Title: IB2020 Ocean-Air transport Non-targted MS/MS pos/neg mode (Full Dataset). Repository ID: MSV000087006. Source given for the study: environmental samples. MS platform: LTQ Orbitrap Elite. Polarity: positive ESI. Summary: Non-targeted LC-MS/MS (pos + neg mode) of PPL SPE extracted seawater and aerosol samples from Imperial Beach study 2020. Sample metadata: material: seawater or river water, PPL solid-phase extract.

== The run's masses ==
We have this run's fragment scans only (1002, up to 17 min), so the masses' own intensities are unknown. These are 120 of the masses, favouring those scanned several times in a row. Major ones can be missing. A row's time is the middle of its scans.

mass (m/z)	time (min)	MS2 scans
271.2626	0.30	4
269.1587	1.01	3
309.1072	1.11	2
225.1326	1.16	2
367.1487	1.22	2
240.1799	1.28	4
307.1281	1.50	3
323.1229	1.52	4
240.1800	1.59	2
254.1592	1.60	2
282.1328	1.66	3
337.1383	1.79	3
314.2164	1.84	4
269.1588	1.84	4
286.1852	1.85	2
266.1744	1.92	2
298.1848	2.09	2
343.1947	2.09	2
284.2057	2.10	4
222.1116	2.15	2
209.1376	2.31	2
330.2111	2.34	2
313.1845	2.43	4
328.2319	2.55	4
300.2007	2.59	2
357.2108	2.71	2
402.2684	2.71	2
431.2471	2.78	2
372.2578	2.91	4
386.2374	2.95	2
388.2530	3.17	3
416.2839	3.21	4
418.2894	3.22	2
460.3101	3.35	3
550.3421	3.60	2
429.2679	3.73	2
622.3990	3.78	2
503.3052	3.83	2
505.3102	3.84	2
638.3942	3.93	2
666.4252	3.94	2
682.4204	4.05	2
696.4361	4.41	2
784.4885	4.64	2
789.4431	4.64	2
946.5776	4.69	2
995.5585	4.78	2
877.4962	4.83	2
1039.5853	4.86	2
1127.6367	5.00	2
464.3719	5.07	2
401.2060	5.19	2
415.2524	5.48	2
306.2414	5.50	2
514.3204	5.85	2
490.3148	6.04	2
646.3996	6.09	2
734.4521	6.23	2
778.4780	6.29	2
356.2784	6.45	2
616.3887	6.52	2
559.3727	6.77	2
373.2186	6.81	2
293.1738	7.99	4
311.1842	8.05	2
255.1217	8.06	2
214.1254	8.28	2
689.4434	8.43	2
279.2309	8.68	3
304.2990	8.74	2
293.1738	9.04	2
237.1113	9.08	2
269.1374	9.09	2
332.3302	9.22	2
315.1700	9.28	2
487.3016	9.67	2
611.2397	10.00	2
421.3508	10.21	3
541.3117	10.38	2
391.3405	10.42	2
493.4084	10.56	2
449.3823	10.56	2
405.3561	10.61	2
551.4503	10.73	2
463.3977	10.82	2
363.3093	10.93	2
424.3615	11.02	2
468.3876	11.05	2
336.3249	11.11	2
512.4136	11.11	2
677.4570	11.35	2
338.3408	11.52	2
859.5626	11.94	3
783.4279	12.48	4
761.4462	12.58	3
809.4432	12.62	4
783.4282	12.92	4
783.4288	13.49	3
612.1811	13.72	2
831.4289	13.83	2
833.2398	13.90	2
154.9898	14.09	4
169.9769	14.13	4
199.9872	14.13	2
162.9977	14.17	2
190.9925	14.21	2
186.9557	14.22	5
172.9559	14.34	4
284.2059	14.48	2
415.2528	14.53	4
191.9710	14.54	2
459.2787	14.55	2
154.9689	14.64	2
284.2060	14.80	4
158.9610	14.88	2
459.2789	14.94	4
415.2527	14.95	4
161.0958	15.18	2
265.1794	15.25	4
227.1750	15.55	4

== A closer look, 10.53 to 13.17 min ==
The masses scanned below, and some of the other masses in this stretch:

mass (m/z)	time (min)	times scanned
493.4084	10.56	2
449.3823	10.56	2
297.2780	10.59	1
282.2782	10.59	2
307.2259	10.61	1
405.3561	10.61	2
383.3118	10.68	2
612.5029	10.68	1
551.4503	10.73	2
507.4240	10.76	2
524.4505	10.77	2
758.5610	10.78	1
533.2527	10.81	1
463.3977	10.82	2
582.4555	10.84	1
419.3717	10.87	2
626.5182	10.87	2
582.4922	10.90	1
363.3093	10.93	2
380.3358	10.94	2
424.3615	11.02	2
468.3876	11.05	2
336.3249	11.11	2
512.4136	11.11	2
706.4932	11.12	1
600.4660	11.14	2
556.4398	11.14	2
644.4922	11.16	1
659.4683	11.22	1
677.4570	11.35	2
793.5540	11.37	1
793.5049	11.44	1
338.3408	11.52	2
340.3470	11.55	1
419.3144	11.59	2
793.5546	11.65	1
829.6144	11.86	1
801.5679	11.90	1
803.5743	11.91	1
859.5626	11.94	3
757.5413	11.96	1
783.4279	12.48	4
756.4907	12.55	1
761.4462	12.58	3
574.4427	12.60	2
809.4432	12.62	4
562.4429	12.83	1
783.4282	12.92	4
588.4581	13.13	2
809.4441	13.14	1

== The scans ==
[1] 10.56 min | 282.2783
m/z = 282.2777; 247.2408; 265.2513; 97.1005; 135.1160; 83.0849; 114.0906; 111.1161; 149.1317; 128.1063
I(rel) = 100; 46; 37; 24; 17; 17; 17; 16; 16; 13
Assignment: Tentatively the lipid FA 18:1 amide (C18H35NO, [M+H]+). Estimated probability 0.51.
Peak assignments: 282.2777 C18H36NO+ precursor; 265.2513 C18H33O+ loss of NH3; 247.2408 C18H31+ loss of H2O + NH3; 149.1317 C11H17+; 135.1160 C10H15+; 128.1063 C7H14NO+; 114.0906 C6H12NO+; 111.1161 C8H15+; 97.1005 C7H13+; 83.0849 C6H11+

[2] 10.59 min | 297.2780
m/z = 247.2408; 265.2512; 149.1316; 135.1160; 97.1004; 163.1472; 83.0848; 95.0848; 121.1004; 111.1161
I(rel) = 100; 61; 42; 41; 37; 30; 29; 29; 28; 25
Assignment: Likely formula C19H36O2 ([M+H]+, ion C19H37O2+). Estimated probability 0.83. Class: Fatty Acyls.
Peak assignments: 265.2512 C18H33O+ loss of CH4O; 247.2408 C18H31+; 163.1472 C12H19+; 149.1316 C11H17+; 135.1160 C10H15+; 121.1004 C9H13+; 111.1161 C8H15+; 97.1004 C7H13+; 95.0848 C7H11+; 83.0848 C6H11+

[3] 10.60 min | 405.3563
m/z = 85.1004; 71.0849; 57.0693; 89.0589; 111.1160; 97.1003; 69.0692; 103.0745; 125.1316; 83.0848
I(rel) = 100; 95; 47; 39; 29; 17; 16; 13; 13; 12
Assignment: Likely formula C23H48O5 ([M+H]+, ion C23H49O5+). Estimated probability 0.80.
Peak assignments: 125.1316 C9H17+; 111.1160 C8H15+; 103.0745 C5H11O2+; 97.1003 C7H13+; 85.1004 C6H13+; 83.0848 C6H11+; 71.0849 C5H11+; 69.0692 C5H9+; 57.0693 C4H9+

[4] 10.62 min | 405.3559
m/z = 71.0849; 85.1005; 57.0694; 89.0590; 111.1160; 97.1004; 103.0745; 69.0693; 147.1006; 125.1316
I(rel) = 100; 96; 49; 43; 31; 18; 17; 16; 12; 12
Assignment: Tentative composition C23H49O5+. Estimated probability 0.56.
Ranked candidates for C23H48O5 [M+H]+: CCCCCCCCCCCCCOCC(C)OCC(C)OCCOCCO: 0.43; other: 0.57
Peak assignments: 147.1006 C7H15O3+; 125.1316 C9H17+; 111.1160 C8H15+; 103.0745 C5H11O2+; 97.1004 C7H13+; 85.1005 C6H13+; 71.0849 C5H11+; 69.0693 C5H9+; 57.0694 C4H9+

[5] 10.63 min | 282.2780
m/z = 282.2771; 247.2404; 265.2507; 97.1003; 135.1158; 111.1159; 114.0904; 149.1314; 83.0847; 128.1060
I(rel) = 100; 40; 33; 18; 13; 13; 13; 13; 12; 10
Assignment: Tentatively the lipid FA 18:1 amide (C18H35NO, [M+H]+). Estimated probability 0.53.
Peak assignments: 282.2771 C18H36NO+ precursor; 265.2507 C18H33O+ loss of NH3; 247.2404 C18H31+ loss of H2O + NH3; 149.1314 C11H17+; 135.1158 C10H15+; 128.1060 C7H14NO+; 114.0904 C6H12NO+; 111.1159 C8H15+; 97.1003 C7H13+; 83.0847 C6H11+

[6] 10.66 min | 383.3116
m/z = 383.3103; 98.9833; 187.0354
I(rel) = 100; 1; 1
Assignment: Composition C21H44NaO4+; not identified further. This ion alone may not settle the call.

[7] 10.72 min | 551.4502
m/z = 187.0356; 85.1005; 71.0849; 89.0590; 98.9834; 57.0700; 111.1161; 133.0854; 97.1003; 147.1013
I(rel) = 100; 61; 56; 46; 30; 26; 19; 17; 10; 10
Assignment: Likely formula C30H62O8 ([M+H]+, ion C30H63O8+). Estimated probability 0.71. Class: Organooxygen compounds.
Ranked candidates for C30H62O8 [M+H]+: CCCCCCCCCCCCCOCC(C)OCC(C)OCC(C)OCCOCCOCCOCCO: 0.24; CCCCCCCCCCCCOCC(C)OCC(C)OCC(C)OCC(C)OCCOCCOCCO: 0.14; CCCCCCCCCCCCCCOCC(C)OCC(C)OCCOCCOCCOCCOCCO: 0.09; CCCCCCCCCCCCCCCOCC(C)OCCOCCOCCOCCOCCOCCO: 0.05; CCCCCCCCCCCCCCCCOCCOCCOCCOCCOCCOCCOCCO: 0.05; other: 0.43
Peak assignments: 147.1013 C7H15O3+; 111.1161 C8H15+; 97.1003 C7H13+; 85.1005 C6H13+; 71.0849 C5H11+; 57.0700 C4H9+

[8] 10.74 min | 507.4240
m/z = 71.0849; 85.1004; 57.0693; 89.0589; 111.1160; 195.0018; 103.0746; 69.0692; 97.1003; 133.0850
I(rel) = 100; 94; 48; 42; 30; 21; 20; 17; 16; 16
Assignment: Likely formula C28H58O7 ([M+H]+, ion C28H59O7+). Estimated probability 0.80. Class: Organooxygen compounds.
Ranked candidates for C28H58O7 [M+H]+: CCCCCCCCCCCCCOCC(C)OCC(C)OCC(C)OCCOCCOCCO: 0.20; CCCCCCCCCCCCOCC(C)OCC(C)OCC(C)OCC(C)OCCOCCO: 0.16; CCCCCCCCCCCCCCOCC(C)OCC(C)OCCOCCOCCOCCO: 0.04; other: 0.60
Peak assignments: 111.1160 C8H15+; 103.0746 C5H11O2+; 97.1003 C7H13+; 85.1004 C6H13+; 71.0849 C5H11+; 69.0692 C5H9+; 57.0693 C4H9+

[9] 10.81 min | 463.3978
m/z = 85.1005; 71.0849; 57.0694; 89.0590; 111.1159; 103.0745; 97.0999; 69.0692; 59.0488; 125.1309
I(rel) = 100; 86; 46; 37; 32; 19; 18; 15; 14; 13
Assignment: Tentative composition C26H55O6+. Estimated probability 0.56.
Ranked candidates for C26H54O6 [M+H]+: CCCCCCCCCCCCCOCC(C)OCC(C)OCC(C)OCCOCCO: 0.40; other: 0.60
Peak assignments: 125.1309 C9H17+; 111.1159 C8H15+; 103.0745 C5H11O2+; 97.0999 C7H13+; 85.1005 C6H13+; 71.0849 C5H11+; 69.0692 C5H9+; 59.0488 C3H7O+; 57.0694 C4H9+

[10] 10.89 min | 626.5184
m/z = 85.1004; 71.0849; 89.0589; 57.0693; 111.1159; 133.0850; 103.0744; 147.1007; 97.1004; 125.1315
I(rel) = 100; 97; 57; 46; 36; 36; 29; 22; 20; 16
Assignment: Likely formula C33H68O9 ([M+NH4]+, ion C33H72NO9+). Estimated probability 0.99. Class: Organooxygen compounds.
Ranked candidates for C33H68O9 [M+NH4]+: CCCCCCCCCCCCCOCC(C)OCC(C)OCC(C)OCC(C)OCCOCCOCCOCCO: 0.22; CCCCCCCCCCCCCCOCC(C)OCC(C)OCC(C)OCCOCCOCCOCCOCCO: 0.07; CCCCCCCCCCCCOCC(C)OCC(C)OCC(C)OCC(C)OCC(C)OCCOCCOCCO: 0.04; other: 0.67
Peak assignments: 147.1007 C7H15O3+; 125.1315 C9H17+; 111.1159 C8H15+; 103.0744 C5H11O2+; 97.1004 C7H13+; 85.1004 C6H13+; 71.0849 C5H11+; 57.0693 C4H9+

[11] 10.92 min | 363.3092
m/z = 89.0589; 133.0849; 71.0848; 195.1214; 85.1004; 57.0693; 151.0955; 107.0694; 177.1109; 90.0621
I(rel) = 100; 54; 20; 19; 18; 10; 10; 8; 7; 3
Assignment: [M+H]+, C20H42O5, C(CCCCCCCCCC)COCCOCCOCCOCCO, 3,6,9,12-Tetraoxatetracosan-1-ol [level 2] Chain isomers are possible.
Peak assignments: 195.1214 C8H19O5+; 151.0955 C6H15O4+; 107.0694 C4H11O3+; 85.1004 C6H13+; 71.0848 C5H11+; 57.0693 C4H9+

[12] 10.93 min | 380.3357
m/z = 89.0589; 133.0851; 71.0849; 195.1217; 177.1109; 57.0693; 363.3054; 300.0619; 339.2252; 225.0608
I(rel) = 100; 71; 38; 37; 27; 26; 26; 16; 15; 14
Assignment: Comes out with scan 11, and the two masses fit one molecule, C20H42O5, as [M+H]+ there and [M+NH4]+ here. Likely 3,6,9,12-Tetraoxatetracosan-1-ol, CCCCCCCCCCCCOCCOCCOCCOCCO or a close isomer (C20H42O5, [M+NH4]+). Estimated probability 0.76. Class: Organooxygen compounds.
Peak assignments: 195.1217 C8H19O5+; 71.0849 C5H11+; 57.0693 C4H9+

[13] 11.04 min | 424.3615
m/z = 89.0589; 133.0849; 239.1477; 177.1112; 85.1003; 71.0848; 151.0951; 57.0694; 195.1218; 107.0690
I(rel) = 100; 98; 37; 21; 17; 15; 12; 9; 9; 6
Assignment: Likely Laureth-5, CCCCCCCCCCCCOCCOCCOCCOCCOCCO or a close isomer (C22H46O6, [M+NH4]+). Estimated probability 0.76. Class: Organooxygen compounds.
Ranked candidates for C22H46O6 [M+NH4]+: Laureth-5, CCCCCCCCCCCCOCCOCCOCCOCCOCCO: 0.48; CCCCCCCCCCC(C)OCCOCCOCCOCCOCCO: 0.17; CCCCCCCCCC(CC)OCCOCCOCCOCCOCCO: 0.09; CCCCCCCC(CCCC)OCCOCCOCCOCCOCCO: 0.04; other: 0.22
Peak assignments: 239.1477 C10H23O6+; 195.1218 C8H19O5+; 151.0951 C6H15O4+; 107.0690 C4H11O3+; 85.1003 C6H13+; 71.0848 C5H11+; 57.0694 C4H9+

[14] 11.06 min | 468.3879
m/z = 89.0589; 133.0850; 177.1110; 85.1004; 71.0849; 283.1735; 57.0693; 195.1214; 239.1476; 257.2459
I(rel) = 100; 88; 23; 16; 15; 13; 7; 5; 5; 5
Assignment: Likely formula C24H50O7 ([M+NH4]+, ion C24H54NO7+). Estimated probability 0.81. Class: Organooxygen compounds.
Ranked candidates for C24H50O7 [M+NH4]+: Hexaethylene glycol monododecyl ether, CCCCCCCCCCCCOCCOCCOCCOCCOCCOCCO: 0.38; CCCCCCCCCCC(C)OCCOCCOCCOCCOCCOCCO (in silico): 0.05; other: 0.57
Peak assignments: 283.1735 C12H27O7+; 257.2459 C16H33O2+; 239.1476 C10H23O6+; 195.1214 C8H19O5+; 85.1004 C6H13+; 71.0849 C5H11+; 57.0693 C4H9+

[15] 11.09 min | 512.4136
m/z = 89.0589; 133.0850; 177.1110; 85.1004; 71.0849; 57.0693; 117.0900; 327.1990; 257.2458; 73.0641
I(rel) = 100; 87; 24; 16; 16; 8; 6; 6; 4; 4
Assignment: Tentatively Dodecylheptaglycol, CCCCCCCCCCCCOCCOCCOCCOCCOCCOCCOCCO or a related isomer (C26H54O8, [M+NH4]+). Estimated probability 0.69. Class: Organooxygen compounds.
Peak assignments: 327.1990 C14H31O8+; 257.2458 C16H33O2+; 177.1110 C8H17O4+; 133.0850 C6H13O3+; 117.0900 C6H13O2+; 89.0589 C4H9O2+; 85.1004 C6H13+; 73.0641 C4H9O+; 71.0849 C5H11+; 57.0693 C4H9+

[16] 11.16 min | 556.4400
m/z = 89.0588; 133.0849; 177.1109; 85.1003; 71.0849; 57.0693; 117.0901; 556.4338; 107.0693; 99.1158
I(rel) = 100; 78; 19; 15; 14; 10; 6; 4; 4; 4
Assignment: Tentatively Octaethylene glycol monododecyl ether, CCCCCCCCCCCCOCCOCCOCCOCCOCCOCCOCCOCCO or a related isomer (C28H58O9, [M+NH4]+). Estimated probability 0.56. Class: Organooxygen compounds.
Peak assignments: 556.4338 C28H62NO9+ precursor; 177.1109 C8H17O4+; 133.0849 C6H13O3+; 117.0901 C6H13O2+; 107.0693 C4H11O3+; 89.0588 C4H9O2+; 85.1003 C6H13+; 71.0849 C5H11+; 57.0693 C4H9+

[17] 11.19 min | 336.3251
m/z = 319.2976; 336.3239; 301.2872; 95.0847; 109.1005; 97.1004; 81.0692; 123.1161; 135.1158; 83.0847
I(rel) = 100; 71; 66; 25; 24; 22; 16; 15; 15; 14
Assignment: Tentatively the lipid FA 22:2 amide (C22H41NO, [M+H]+). Estimated probability 0.62.
Peak assignments: 336.3239 C22H42NO+ precursor; 319.2976 C22H39O+ loss of NH3; 301.2872 C22H37+ loss of H2O + NH3; 135.1158 C10H15+; 123.1161 C9H15+; 109.1005 C8H13+; 97.1004 C7H13+; 95.0847 C7H11+; 83.0847 C6H11+; 81.0692 C6H9+

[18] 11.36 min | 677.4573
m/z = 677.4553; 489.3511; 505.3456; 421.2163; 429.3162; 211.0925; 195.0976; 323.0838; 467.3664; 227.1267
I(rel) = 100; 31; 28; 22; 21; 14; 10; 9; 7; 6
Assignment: Tentative composition C37H66NaO9+.
Peak assignments: 677.4553 C37H66NaO9+ precursor; 505.3456 C28H50NaO6+; 489.3511 C28H50NaO5+; 467.3664 C26H52NaO5+; 429.3162 C22H46NaO6+; 421.2163 C21H34NaO7+; 227.1267 C12H19O4+; 211.0925 C9H16NaO4+; 195.0976 C9H16NaO3+

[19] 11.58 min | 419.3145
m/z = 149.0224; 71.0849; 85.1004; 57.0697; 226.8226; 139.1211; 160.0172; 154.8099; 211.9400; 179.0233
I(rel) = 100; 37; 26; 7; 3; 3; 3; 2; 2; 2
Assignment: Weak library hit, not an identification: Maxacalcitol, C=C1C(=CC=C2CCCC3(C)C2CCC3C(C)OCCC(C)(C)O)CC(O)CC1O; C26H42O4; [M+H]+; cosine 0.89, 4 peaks. Formula candidates: C26H43O4+ 0.78. The first would be C26H42O4 as [M+H]+. If C26H43O4+: fragment formulas: 149.0224 C8H5O3+, 85.1004 C6H13+, 71.0849 C5H11+, 57.0697 C4H9+.

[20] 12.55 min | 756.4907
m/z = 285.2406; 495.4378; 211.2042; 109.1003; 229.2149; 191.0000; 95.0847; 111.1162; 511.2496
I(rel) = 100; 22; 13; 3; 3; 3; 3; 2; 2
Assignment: SQDG 14:0_14:0, C37H70O12S, [M+NH4]+; sulfoquinovosyldiacylglycerol by its class-specific fragments. The spectrum gives chain length, not branching or attachment site.
Peak assignments: 495.4378 C31H59O4+; 285.2406 C17H33O3+; 211.2042 C14H27O+

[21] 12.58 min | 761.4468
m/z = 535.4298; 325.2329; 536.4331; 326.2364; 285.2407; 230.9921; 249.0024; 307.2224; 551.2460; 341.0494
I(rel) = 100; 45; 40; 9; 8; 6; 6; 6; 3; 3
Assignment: Elutes with scan 20, and the two masses fit one molecule, C37H70O12S, as [M+NH4]+ there and [M+Na]+ here. Tentatively the lipid SQDG 28:0 (C37H70O12S, [M+Na]+). Estimated probability 0.69.
Peak assignments: 535.4298 C31H60NaO5+; 325.2329 C17H34NaO4+; 307.2224 C17H32NaO3+; 285.2407 C17H33O3+; 249.0024 C6H10NaO7S+; 230.9921 C6H8NaO6S+

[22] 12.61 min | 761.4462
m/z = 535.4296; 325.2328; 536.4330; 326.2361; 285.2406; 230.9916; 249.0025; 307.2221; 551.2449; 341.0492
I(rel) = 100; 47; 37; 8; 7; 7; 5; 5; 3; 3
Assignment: Comes out with scan 20, and together they fit one molecule, C37H70O12S, as [M+NH4]+ there and [M+Na]+ here. Tentatively the lipid SQDG 28:0 (C37H70O12S, [M+Na]+). Estimated probability 0.69.
Peak assignments: 535.4296 C31H60NaO5+; 325.2328 C17H34NaO4+; 307.2221 C17H32NaO3+; 285.2406 C17H33O3+; 249.0025 C6H10NaO7S+

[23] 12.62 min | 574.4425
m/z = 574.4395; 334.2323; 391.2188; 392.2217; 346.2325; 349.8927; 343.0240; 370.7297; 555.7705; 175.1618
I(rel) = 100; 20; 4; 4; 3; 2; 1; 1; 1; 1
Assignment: Tentative composition C33H61NNaO5+. A better scan would help confirm this. Estimated probability 0.79.
Peak assignments: 574.4395 C33H61NNaO5+ precursor; 346.2325 C19H33NNaO3+; 334.2323 C18H33NNaO3+

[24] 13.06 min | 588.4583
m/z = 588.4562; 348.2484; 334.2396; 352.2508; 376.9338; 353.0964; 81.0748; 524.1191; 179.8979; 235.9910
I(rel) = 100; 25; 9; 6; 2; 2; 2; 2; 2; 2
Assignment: Likely formula C34H63NO5 ([M+Na]+, ion C34H63NNaO5+). Estimated probability 0.91. Class: Carboxylic acids and derivatives. A better scan would help confirm this.
Ranked candidates for C34H63NO5 [M+Na]+: CC(C)CCCCCCCC=CCCC(=O)OC(CCCCCCCCCCCC(C)C)CC(=O)NCC(=O)O: 0.28; CCCCCC=CCCCCCCCC(=O)OC(CCCCCCCC)CCCCCCCC(=O)NCC(=O)O: 0.13; 2-[9-[(Z)-tetradec-9-enoyl]oxyoctadecanoylamino]acetic acid, CCCCC=CCCCCCCCC(=O)OC(CCCCCCCCC)CCCCCCCC(=O)NCC(=O)O: 0.03; other: 0.56
Peak assignments: 588.4562 C34H63NNaO5+ precursor; 348.2484 C19H35NNaO3+

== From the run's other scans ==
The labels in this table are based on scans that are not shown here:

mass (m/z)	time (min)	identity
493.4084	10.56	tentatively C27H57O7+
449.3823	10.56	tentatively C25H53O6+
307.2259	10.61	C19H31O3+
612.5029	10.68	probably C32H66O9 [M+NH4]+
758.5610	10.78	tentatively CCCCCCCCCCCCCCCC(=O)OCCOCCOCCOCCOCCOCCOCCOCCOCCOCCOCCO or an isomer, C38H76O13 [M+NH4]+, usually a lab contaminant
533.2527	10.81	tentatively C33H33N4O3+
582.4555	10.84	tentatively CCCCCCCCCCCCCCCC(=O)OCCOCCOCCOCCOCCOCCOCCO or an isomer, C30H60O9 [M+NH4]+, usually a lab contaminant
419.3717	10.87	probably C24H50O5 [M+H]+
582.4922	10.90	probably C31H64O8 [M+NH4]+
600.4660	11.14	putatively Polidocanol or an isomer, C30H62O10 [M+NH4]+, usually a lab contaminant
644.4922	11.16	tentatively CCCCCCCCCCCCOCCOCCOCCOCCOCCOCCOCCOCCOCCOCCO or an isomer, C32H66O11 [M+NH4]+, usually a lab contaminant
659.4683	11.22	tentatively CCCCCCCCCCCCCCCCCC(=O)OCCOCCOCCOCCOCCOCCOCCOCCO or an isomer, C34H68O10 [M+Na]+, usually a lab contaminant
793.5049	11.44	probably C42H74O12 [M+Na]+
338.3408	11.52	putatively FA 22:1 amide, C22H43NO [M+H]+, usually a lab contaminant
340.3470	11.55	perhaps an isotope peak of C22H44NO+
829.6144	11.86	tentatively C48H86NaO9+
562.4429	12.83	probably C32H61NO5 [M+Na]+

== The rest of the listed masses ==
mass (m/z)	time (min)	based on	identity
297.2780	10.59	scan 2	probably C19H36O2 [M+H]+
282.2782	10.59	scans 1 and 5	tentatively FA 18:1 amide, C18H35NO [M+H]+, usually a lab contaminant
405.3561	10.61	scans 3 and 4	probably C23H48O5 [M+H]+
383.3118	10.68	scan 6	probably C21H44NaO4+
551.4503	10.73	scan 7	probably C30H62O8 [M+H]+
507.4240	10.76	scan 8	probably C28H58O7 [M+H]+
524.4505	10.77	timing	probably [M+NH4]+ of the molecule that gives 507.4240 (C28H58O7)
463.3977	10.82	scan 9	tentatively C26H55O6+
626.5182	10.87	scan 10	probably C33H68O9 [M+NH4]+
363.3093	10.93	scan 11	putatively 3,6,9,12-Tetraoxatetracosan-1-ol or an isomer, C20H42O5 [M+H]+, usually a lab contaminant
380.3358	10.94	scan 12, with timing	probably [M+NH4]+ of the molecule that gives 363.3093 (putatively 3,6,9,12-Tetraoxatetracosan-1-ol or an isomer), usually a lab contaminant
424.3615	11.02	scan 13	likely Laureth-5 or an isomer, C22H46O6 [M+NH4]+, usually a lab contaminant
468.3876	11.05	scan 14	probably C24H50O7 [M+NH4]+, in a PEG-type series, so probably a contaminant
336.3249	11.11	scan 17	tentatively FA 22:2 amide, C22H41NO [M+H]+, usually a lab contaminant
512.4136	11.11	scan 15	tentatively Dodecylheptaglycol or an isomer, C26H54O8 [M+NH4]+, usually a lab contaminant
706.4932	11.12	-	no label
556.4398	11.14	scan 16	tentatively Octaethylene glycol monododecyl ether or an isomer, C28H58O9 [M+NH4]+, usually a lab contaminant
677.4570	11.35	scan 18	tentatively C37H66NaO9+
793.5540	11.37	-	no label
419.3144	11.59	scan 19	no label
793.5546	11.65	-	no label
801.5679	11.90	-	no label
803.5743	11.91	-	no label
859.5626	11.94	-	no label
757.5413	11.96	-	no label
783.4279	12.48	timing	probably [M+2Na-H]+ of the molecule that gives 756.4907 (SQDG 14:0_14:0)
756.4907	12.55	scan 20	SQDG 14:0_14:0, C37H70O12S [M+NH4]+
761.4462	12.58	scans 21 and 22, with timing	probably [M+Na]+ of the molecule that gives 756.4907 (SQDG 14:0_14:0)
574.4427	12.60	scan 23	tentatively C33H61NNaO5+
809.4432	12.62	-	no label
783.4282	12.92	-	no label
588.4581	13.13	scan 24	probably C34H63NO5 [M+Na]+
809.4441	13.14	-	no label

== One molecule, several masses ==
- At 10.76 min, 2 masses probably come from one molecule, C28H58O7: 507.4240 [M+H]+ and 524.4505 [M+NH4]+.
- At 10.93 min, 2 masses probably come from one molecule, putatively 3,6,9,12-Tetraoxatetracosan-1-ol or an isomer (C20H42O5), usually a lab contaminant: 363.3093 [M+H]+ and 380.3358 [M+NH4]+.
- At 12.55 min, 3 masses probably come from one molecule, SQDG 14:0_14:0 (C37H70O12S): 756.4907 [M+NH4]+, 761.4462 [M+Na]+ and 783.4279 [M+2Na-H]+.